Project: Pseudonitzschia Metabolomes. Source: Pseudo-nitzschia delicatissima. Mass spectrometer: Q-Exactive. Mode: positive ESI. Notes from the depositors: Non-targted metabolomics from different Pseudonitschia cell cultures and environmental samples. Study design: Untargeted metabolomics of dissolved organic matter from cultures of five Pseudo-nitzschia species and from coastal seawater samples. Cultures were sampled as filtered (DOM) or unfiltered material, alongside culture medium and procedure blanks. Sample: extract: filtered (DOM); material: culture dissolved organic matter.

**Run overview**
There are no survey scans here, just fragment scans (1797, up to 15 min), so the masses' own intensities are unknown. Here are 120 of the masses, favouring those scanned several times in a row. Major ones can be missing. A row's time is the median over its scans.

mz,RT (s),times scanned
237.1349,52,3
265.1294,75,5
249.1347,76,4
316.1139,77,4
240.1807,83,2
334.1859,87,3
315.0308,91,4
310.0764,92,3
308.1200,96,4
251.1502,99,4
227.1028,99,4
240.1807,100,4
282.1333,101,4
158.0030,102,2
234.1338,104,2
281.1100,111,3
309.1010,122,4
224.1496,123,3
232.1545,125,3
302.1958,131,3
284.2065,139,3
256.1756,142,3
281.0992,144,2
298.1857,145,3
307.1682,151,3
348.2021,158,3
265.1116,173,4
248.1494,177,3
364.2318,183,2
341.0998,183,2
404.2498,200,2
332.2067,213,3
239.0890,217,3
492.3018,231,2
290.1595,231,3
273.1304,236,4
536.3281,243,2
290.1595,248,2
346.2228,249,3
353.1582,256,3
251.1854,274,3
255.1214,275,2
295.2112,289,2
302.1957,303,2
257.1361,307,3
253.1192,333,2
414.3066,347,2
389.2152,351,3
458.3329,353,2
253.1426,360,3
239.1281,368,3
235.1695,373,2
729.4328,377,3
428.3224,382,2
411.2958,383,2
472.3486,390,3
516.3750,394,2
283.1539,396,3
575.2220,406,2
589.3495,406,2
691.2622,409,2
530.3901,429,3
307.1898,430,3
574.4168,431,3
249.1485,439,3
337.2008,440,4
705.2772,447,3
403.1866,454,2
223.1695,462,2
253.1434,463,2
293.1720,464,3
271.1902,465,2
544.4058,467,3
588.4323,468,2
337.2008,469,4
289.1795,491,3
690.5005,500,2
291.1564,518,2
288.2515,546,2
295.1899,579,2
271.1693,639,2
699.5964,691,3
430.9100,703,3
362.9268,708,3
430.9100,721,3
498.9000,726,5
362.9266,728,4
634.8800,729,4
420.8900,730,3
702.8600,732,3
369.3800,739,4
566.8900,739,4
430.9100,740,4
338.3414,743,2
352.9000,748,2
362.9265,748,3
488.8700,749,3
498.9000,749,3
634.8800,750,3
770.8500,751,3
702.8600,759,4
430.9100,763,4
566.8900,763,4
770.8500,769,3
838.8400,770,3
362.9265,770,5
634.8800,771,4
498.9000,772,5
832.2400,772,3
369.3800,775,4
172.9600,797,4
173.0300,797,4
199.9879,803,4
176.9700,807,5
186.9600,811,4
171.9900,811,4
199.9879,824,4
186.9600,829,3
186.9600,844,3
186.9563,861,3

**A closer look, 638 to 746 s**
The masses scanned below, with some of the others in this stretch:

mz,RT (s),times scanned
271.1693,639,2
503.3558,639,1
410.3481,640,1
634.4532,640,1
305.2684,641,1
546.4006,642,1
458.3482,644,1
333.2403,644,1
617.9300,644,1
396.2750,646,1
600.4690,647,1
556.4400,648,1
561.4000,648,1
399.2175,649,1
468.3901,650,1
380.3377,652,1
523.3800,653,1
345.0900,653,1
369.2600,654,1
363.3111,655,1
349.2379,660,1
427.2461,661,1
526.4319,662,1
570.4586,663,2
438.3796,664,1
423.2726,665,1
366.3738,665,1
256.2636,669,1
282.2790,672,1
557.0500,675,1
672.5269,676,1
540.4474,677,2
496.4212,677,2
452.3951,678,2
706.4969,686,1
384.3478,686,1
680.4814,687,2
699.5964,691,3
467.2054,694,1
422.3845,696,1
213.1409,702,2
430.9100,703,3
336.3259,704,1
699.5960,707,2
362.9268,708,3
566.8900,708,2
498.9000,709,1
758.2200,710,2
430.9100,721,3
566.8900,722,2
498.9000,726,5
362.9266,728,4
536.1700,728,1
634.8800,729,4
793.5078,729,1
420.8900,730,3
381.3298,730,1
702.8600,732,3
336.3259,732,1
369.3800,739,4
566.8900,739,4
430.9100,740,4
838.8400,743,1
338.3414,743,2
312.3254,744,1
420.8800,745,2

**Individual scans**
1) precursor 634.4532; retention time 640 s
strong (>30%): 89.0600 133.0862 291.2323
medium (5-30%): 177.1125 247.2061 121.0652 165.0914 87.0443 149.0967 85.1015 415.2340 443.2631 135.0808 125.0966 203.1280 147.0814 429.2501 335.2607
Level 3: C33H60O10 | [M+NH4]+ | Nonoxynol-9 or isomer | CCCCCCCCCc1ccc(OCCOCCOCCOCCOCCOCCOCCOCCOCCO)cc1.
Assigned peaks: 85.1015 C6H13+; 87.0443 C4H7O2+; 89.0600 C4H9O2+; 121.0652 C8H9O+; 133.0862 C6H13O3+; 135.0808 C9H11O+; 147.0814 C10H11O+; 149.0967 C10H13O+; 165.0914 C10H13O2+; 177.1125 C8H17O4+; 247.2061 C17H27O+; 291.2323 C19H31O2+

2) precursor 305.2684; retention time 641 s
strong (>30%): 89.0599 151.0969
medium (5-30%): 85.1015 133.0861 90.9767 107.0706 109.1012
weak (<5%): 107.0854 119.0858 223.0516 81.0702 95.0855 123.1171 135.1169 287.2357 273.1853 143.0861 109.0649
Tentatively 2-[2-(2-undecoxyethoxy)ethoxy]ethanol, CCCCCCCCCCCOCCOCCOCCO or a related isomer (C17H36O4, [M+H]+). Confidence 0.69. Class: Organooxygen compounds.
Assigned peaks: 85.1015 C6H13+; 107.0706 C4H11O3+; 109.1012 C8H13+; 151.0969 C6H15O4+

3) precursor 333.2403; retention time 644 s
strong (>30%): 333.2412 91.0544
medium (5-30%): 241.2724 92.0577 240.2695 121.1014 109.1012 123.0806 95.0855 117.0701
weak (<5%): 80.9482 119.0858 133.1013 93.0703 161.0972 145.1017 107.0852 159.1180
A weak lead: FA 19:2;O, C19H34O3, [M+Na]+. Confidence 0.58.
Assigned peaks: 91.0544 C7H7+; 93.0703 C7H9+; 95.0855 C7H11+; 107.0852 C8H11+; 109.1012 C8H13+; 117.0701 C9H9+; 119.0858 C9H11+; 121.1014 C9H13+; 123.0806 C8H11O+; 133.1013 C10H13+; 145.1017 C11H13+; 159.1180 C12H15+; 161.0972 C11H13O+; 333.2412 precursor

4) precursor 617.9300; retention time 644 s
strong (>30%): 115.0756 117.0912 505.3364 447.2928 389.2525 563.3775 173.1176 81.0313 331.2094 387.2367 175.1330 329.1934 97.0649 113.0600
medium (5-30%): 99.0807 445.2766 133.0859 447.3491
Low-mass fragments fit 173.1176 C9H17O3+, 133.0859 C6H13O3+, 117.0912 C6H13O2+, 115.0756 C6H11O2+, 113.0600 C6H9O2+, 99.0807 C6H11O+, 97.0649 C6H9O+. Often a marker: 133.0859 (polyethylene glycol unit); isomers are possible.

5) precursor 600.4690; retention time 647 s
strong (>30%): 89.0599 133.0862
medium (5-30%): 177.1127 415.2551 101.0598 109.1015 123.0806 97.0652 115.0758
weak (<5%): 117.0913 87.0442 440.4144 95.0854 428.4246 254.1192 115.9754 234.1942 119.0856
[M+NH4]+ of C30H62O10; probably Polidocanol, CCCCCCCCCCCCOCCOCCOCCOCCOCCOCCOCCOCCOCCO or a near isomer. Confidence 0.83.
Assigned peaks: 87.0442 C4H7O2+; 89.0599 C4H9O2+; 95.0854 C7H11+; 97.0652 C6H9O+; 101.0598 C5H9O2+; 109.1015 C8H13+; 115.0758 C6H11O2+; 117.0913 C6H13O2+; 123.0806 C8H11O+; 133.0862 C6H13O3+; 177.1127 C8H17O4+; 415.2551 C18H39O10+

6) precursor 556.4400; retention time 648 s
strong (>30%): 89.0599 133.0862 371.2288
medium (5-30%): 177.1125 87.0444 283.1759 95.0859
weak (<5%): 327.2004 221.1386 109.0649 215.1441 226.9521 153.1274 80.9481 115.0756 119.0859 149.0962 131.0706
[M+NH4]+ of C28H58O9; probably Octaethylene glycol monododecyl ether, CCCCCCCCCCCCOCCOCCOCCOCCOCCOCCOCCOCCO or a near isomer. Confidence 0.73.
Assigned peaks: 87.0444 C4H7O2+; 89.0599 C4H9O2+; 95.0859 C7H11+; 133.0862 C6H13O3+; 177.1125 C8H17O4+; 283.1759 C12H27O7+; 371.2288 C16H35O9+

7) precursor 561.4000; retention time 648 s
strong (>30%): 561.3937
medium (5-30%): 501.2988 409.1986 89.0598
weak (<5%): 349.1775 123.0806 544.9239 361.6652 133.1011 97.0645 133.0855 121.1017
Low-mass fragments fit 133.1011 C10H13+, 123.0806 C8H11O+, 121.1017 C9H13+, 89.0598 C4H9O2+. Often a marker: 89.0598 (polyethylene glycol unit); isomers are possible.

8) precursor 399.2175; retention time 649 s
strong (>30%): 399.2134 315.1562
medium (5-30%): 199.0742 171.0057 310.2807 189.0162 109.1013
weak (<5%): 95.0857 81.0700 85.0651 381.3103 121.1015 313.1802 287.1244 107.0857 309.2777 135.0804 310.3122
Ion formula probably C22H32NaO5+. Confidence 0.71.
Assigned peaks: 81.0700 C6H9+; 85.0651 C5H9O+; 95.0857 C7H11+; 109.1013 C8H13+; 121.1015 C9H13+; 189.0162 C8H6NaO4+; 199.0742 C11H12NaO2+; 313.1802 C20H25O3+; 315.1562 C17H24NaO4+ loss of C5H8O; 399.2134 precursor

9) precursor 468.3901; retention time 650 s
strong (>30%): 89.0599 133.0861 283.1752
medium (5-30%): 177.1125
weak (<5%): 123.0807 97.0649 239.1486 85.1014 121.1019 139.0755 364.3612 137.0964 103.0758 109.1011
C24H54NO7+; most likely C24H50O7 as [M+NH4]+. No structure assigned. Confidence 0.83.
Possible structures for C24H50O7 [M+NH4]+ (probability): 0.38 Hexaethylene glycol monododecyl ether, CCCCCCCCCCCCOCCOCCOCCOCCOCCOCCO; 0.05 CCCCCCCCCCC(C)OCCOCCOCCOCCOCCOCCO (in silico); 0.57 none of these
Assigned peaks: 123.0807 C8H11O+; 283.1752 C12H27O7+

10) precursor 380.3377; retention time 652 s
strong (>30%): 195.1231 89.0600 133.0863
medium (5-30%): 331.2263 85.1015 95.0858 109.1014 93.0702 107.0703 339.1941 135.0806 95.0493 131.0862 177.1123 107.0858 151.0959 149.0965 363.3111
[M+NH4]+ of C20H42O5; probably 3,6,9,12-Tetraoxatetracosan-1-ol, CCCCCCCCCCCCOCCOCCOCCOCCO or a near isomer. Confidence 0.79.
Assigned peaks: 85.1015 C6H13+; 93.0702 C7H9+; 95.0493 C6H7O+; 95.0858 C7H11+; 107.0703 C4H11O3+; 107.0858 C8H11+; 109.1014 C8H13+; 131.0862 C10H11+; 135.0806 C9H11O+; 149.0965 C10H13O+; 151.0959 C6H15O4+; 195.1231 C8H19O5+; 363.3111 C20H43O5+ loss of NH3

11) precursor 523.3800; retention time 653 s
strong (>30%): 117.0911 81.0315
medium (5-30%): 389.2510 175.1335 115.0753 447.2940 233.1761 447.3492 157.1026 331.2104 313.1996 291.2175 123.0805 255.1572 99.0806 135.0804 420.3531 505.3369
Low-mass fragments fit 135.0804 C9H11O+, 123.0805 C8H11O+, 117.0911 C6H13O2+, 115.0753 C6H11O2+, 99.0806 C6H11O+.

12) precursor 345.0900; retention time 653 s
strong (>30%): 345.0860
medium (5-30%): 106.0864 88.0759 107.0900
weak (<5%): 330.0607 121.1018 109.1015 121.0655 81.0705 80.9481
Low-mass fragments fit 121.1018 C9H13+, 121.0655 C8H9O+, 109.1015 C8H13+, 106.0864 C4H12NO2+, 88.0759 C4H10NO+, 81.0705 C6H9+. Tentative formulas, best first: C17H17N2O4S+, score 0.22; C11H18N2NaO9+, score 0.11.

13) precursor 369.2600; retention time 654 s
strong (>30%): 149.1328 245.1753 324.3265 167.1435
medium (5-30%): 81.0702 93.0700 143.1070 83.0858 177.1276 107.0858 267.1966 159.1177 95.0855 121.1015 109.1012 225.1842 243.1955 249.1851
Low-mass fragments fit 167.1435 C11H19O+, 159.1177 C12H15+, 149.1328 C11H17+, 143.1070 C8H15O2+, 121.1015 C9H13+, 109.1012 C8H13+, 107.0858 C8H11+, 95.0855 C7H11+, 93.0700 C7H9+, 83.0858 C6H11+, 81.0702 C6H9+.

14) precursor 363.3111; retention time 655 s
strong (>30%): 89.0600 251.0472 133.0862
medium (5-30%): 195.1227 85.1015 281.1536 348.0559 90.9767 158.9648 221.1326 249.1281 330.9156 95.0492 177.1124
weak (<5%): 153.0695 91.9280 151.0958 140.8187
Appears at about the same time as scan 10, and together they fit one molecule, C20H42O5, as [M+NH4]+ there and [M+H]+ here. Tentatively 3,6,9,12-Tetraoxatetracosan-1-ol, CCCCCCCCCCCCOCCOCCOCCOCCO or a related isomer (C20H42O5, [M+H]+). Confidence 0.67.
Assigned peaks: 85.1015 C6H13+; 95.0492 C6H7O+; 151.0958 C6H15O4+; 195.1227 C8H19O5+

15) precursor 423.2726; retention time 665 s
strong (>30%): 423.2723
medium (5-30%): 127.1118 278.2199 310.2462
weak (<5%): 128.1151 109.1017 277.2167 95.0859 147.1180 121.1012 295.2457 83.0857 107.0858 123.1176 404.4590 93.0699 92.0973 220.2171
Ion formula probably C22H40NaO6+. Confidence 0.61.
Assigned peaks: 83.0857 C6H11+; 93.0699 C7H9+; 95.0859 C7H11+; 107.0858 C8H11+; 109.1017 C8H13+; 121.1012 C9H13+; 123.1176 C9H15+; 127.1118 C8H15O+; 147.1180 C11H15+; 277.2167 C18H29O2+; 423.2723 precursor

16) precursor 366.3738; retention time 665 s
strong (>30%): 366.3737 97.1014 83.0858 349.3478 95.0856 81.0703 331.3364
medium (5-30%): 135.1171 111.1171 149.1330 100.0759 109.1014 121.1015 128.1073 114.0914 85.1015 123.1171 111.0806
C24H48NO+; most likely C24H47NO as [M+H]+. No structure assigned. Confidence 0.90.
Assigned peaks: 81.0703 C6H9+; 83.0858 C6H11+; 85.1015 C6H13+; 95.0856 C7H11+; 97.1014 C7H13+; 100.0759 C5H10NO+; 109.1014 C8H13+; 111.0806 C7H11O+; 111.1171 C8H15+; 114.0914 C6H12NO+; 121.1015 C9H13+; 123.1171 C9H15+; 128.1073 C7H14NO+; 135.1171 C10H15+; 149.1330 C11H17+; 331.3364 C24H43+ loss of H2O + NH3; 349.3478 C24H45O+ loss of NH3; 366.3737 precursor

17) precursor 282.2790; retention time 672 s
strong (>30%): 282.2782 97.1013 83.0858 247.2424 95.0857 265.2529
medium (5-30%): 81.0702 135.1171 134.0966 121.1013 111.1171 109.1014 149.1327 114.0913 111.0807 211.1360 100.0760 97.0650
A weak lead: FA 18:1 amide, C18H35NO, [M+H]+. Confidence 0.52.
Assigned peaks: 81.0702 C6H9+; 83.0858 C6H11+; 95.0857 C7H11+; 97.0650 C6H9O+; 97.1013 C7H13+; 100.0760 C5H10NO+; 109.1014 C8H13+; 111.0807 C7H11O+; 111.1171 C8H15+; 114.0913 C6H12NO+; 121.1013 C9H13+; 135.1171 C10H15+; 149.1327 C11H17+; 247.2424 C18H31+ loss of H2O + NH3; 265.2529 C18H33O+ loss of NH3; 282.2782 precursor

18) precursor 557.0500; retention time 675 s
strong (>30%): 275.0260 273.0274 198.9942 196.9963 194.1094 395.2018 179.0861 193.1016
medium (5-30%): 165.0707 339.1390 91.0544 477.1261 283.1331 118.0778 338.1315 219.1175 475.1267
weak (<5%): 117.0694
Low-mass fragments fit 165.0707 C13H9+, 91.0544 C7H7+. Often a marker: 91.0544 (benzyl or tropylium); isomers are possible.

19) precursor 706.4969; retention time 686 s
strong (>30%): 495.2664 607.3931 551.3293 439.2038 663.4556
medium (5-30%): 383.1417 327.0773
Tentative formulas, best first: C44H69NO4P+, score 0.18.

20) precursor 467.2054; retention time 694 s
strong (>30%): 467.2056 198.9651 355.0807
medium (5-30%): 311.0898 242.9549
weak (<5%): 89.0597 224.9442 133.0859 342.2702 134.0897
Low-mass fragments fit 89.0597 C4H9O2+. Tentative formulas, best first: C19H35N2O9S+, score 0.20.

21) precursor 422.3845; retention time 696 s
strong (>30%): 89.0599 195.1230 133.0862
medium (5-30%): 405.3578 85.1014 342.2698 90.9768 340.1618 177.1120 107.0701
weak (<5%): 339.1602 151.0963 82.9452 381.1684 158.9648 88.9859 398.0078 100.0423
Tentatively 2-[2-[2-(2-pentadecoxyethoxy)ethoxy]ethoxy]ethanol, CCCCCCCCCCCCCCCOCCOCCOCCOCCO or a related isomer (C23H48O5, [M+NH4]+). Confidence 0.54.
Assigned peaks: 85.1014 C6H13+; 107.0701 C4H11O3+; 151.0963 C6H15O4+; 195.1230 C8H19O5+; 405.3578 C23H49O5+ loss of NH3

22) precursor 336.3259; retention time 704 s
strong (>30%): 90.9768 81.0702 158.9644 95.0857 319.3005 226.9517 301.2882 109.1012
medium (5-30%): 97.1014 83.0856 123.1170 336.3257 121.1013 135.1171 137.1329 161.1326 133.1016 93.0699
Composition C22H42NO+; not identified further. Confidence 0.97.
Assigned peaks: 81.0702 C6H9+; 83.0856 C6H11+; 93.0699 C7H9+; 95.0857 C7H11+; 97.1014 C7H13+; 109.1012 C8H13+; 121.1013 C9H13+; 123.1170 C9H15+; 133.1016 C10H13+; 135.1171 C10H15+; 137.1329 C10H17+; 161.1326 C12H17+; 301.2882 C22H37+ loss of H2O + NH3; 319.3005 C22H39O+ loss of NH3; 336.3257 precursor

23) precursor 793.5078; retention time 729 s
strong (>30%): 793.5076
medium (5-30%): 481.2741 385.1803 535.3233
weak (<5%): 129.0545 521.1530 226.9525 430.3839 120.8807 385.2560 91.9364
Ion formula probably C42H74NaO12+. Another ion of the same compound would help confirm this.

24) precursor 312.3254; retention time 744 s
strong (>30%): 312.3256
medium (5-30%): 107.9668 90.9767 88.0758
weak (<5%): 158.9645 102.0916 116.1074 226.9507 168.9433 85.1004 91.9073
Low-mass fragments fit 116.1074 C6H14NO+, 102.0916 C5H12NO+, 88.0758 C4H10NO+.

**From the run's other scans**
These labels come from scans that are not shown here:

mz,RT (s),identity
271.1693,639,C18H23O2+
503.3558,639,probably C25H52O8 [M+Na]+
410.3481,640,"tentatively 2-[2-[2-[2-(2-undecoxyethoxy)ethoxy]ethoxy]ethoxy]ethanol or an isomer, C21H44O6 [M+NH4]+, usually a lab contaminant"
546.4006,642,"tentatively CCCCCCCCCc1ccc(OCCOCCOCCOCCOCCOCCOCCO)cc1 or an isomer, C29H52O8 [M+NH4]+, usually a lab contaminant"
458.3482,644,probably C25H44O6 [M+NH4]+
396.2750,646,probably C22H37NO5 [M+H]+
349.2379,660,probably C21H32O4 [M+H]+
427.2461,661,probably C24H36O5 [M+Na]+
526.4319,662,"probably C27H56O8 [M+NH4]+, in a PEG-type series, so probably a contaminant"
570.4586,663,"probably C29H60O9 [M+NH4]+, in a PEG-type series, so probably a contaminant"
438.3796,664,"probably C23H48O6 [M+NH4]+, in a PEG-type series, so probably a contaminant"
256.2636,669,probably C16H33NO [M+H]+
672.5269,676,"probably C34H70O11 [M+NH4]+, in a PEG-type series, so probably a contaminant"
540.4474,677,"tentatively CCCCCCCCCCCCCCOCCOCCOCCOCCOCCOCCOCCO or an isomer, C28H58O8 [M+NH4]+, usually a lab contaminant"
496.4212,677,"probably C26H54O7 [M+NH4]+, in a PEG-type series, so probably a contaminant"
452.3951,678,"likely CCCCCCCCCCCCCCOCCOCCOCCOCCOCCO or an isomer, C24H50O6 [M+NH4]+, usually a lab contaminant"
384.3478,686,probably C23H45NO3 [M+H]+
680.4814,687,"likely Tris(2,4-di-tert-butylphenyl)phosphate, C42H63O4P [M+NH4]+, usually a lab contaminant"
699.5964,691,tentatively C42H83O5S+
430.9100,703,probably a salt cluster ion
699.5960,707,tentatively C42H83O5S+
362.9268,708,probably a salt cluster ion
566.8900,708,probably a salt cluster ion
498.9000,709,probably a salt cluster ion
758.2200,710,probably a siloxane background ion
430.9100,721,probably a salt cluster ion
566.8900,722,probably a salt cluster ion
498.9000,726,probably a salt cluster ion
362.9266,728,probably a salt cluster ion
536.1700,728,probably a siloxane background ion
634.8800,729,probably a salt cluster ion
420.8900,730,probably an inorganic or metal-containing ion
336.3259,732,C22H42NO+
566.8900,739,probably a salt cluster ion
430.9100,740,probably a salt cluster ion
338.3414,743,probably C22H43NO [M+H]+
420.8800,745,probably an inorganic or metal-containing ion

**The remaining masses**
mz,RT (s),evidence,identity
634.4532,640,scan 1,"tentatively Nonoxynol-9 or an isomer, C33H60O10 [M+NH4]+, usually a lab contaminant"
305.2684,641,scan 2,"tentatively 2-[2-(2-undecoxyethoxy)ethoxy]ethanol or an isomer, C17H36O4 [M+H]+, usually a lab contaminant"
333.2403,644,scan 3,"tentatively FA 19:2;O, C19H34O3 [M+Na]+"
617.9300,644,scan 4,unlabelled
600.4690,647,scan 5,"likely Polidocanol or an isomer, C30H62O10 [M+NH4]+, usually a lab contaminant"
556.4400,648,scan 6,"likely Octaethylene glycol monododecyl ether or an isomer, C28H58O9 [M+NH4]+, usually a lab contaminant"
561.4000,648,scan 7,unlabelled
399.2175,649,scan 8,tentatively C22H32NaO5+
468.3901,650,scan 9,probably C24H50O7 [M+NH4]+
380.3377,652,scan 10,"likely 3,6,9,12-Tetraoxatetracosan-1-ol or an isomer, C20H42O5 [M+NH4]+, usually a lab contaminant"
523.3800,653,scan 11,unlabelled
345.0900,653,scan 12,unlabelled
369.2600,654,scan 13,unlabelled
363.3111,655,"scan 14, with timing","probably [M+H]+ of the molecule that gives 380.3377 (likely 3,6,9,12-Tetraoxatetracosan-1-ol or an isomer), usually a lab contaminant"
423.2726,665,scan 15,tentatively C22H40NaO6+
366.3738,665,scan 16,probably C24H47NO [M+H]+
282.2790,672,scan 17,"tentatively FA 18:1 amide, C18H35NO [M+H]+, usually a lab contaminant"
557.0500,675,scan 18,unlabelled
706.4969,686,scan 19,unlabelled
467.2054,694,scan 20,unlabelled
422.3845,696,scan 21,"tentatively 2-[2-[2-(2-pentadecoxyethoxy)ethoxy]ethoxy]ethanol or an isomer, C23H48O5 [M+NH4]+, usually a lab contaminant"
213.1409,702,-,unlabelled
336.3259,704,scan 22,C22H42NO+
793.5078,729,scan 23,tentatively C42H74NaO12+
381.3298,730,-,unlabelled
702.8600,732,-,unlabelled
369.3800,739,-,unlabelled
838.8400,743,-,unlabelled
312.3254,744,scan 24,unlabelled

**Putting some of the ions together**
- At 652 s, 2 masses probably come from one molecule, likely 3,6,9,12-Tetraoxatetracosan-1-ol or an isomer (C20H42O5), usually a lab contaminant: 380.3377 [M+NH4]+ and 363.3111 [M+H]+.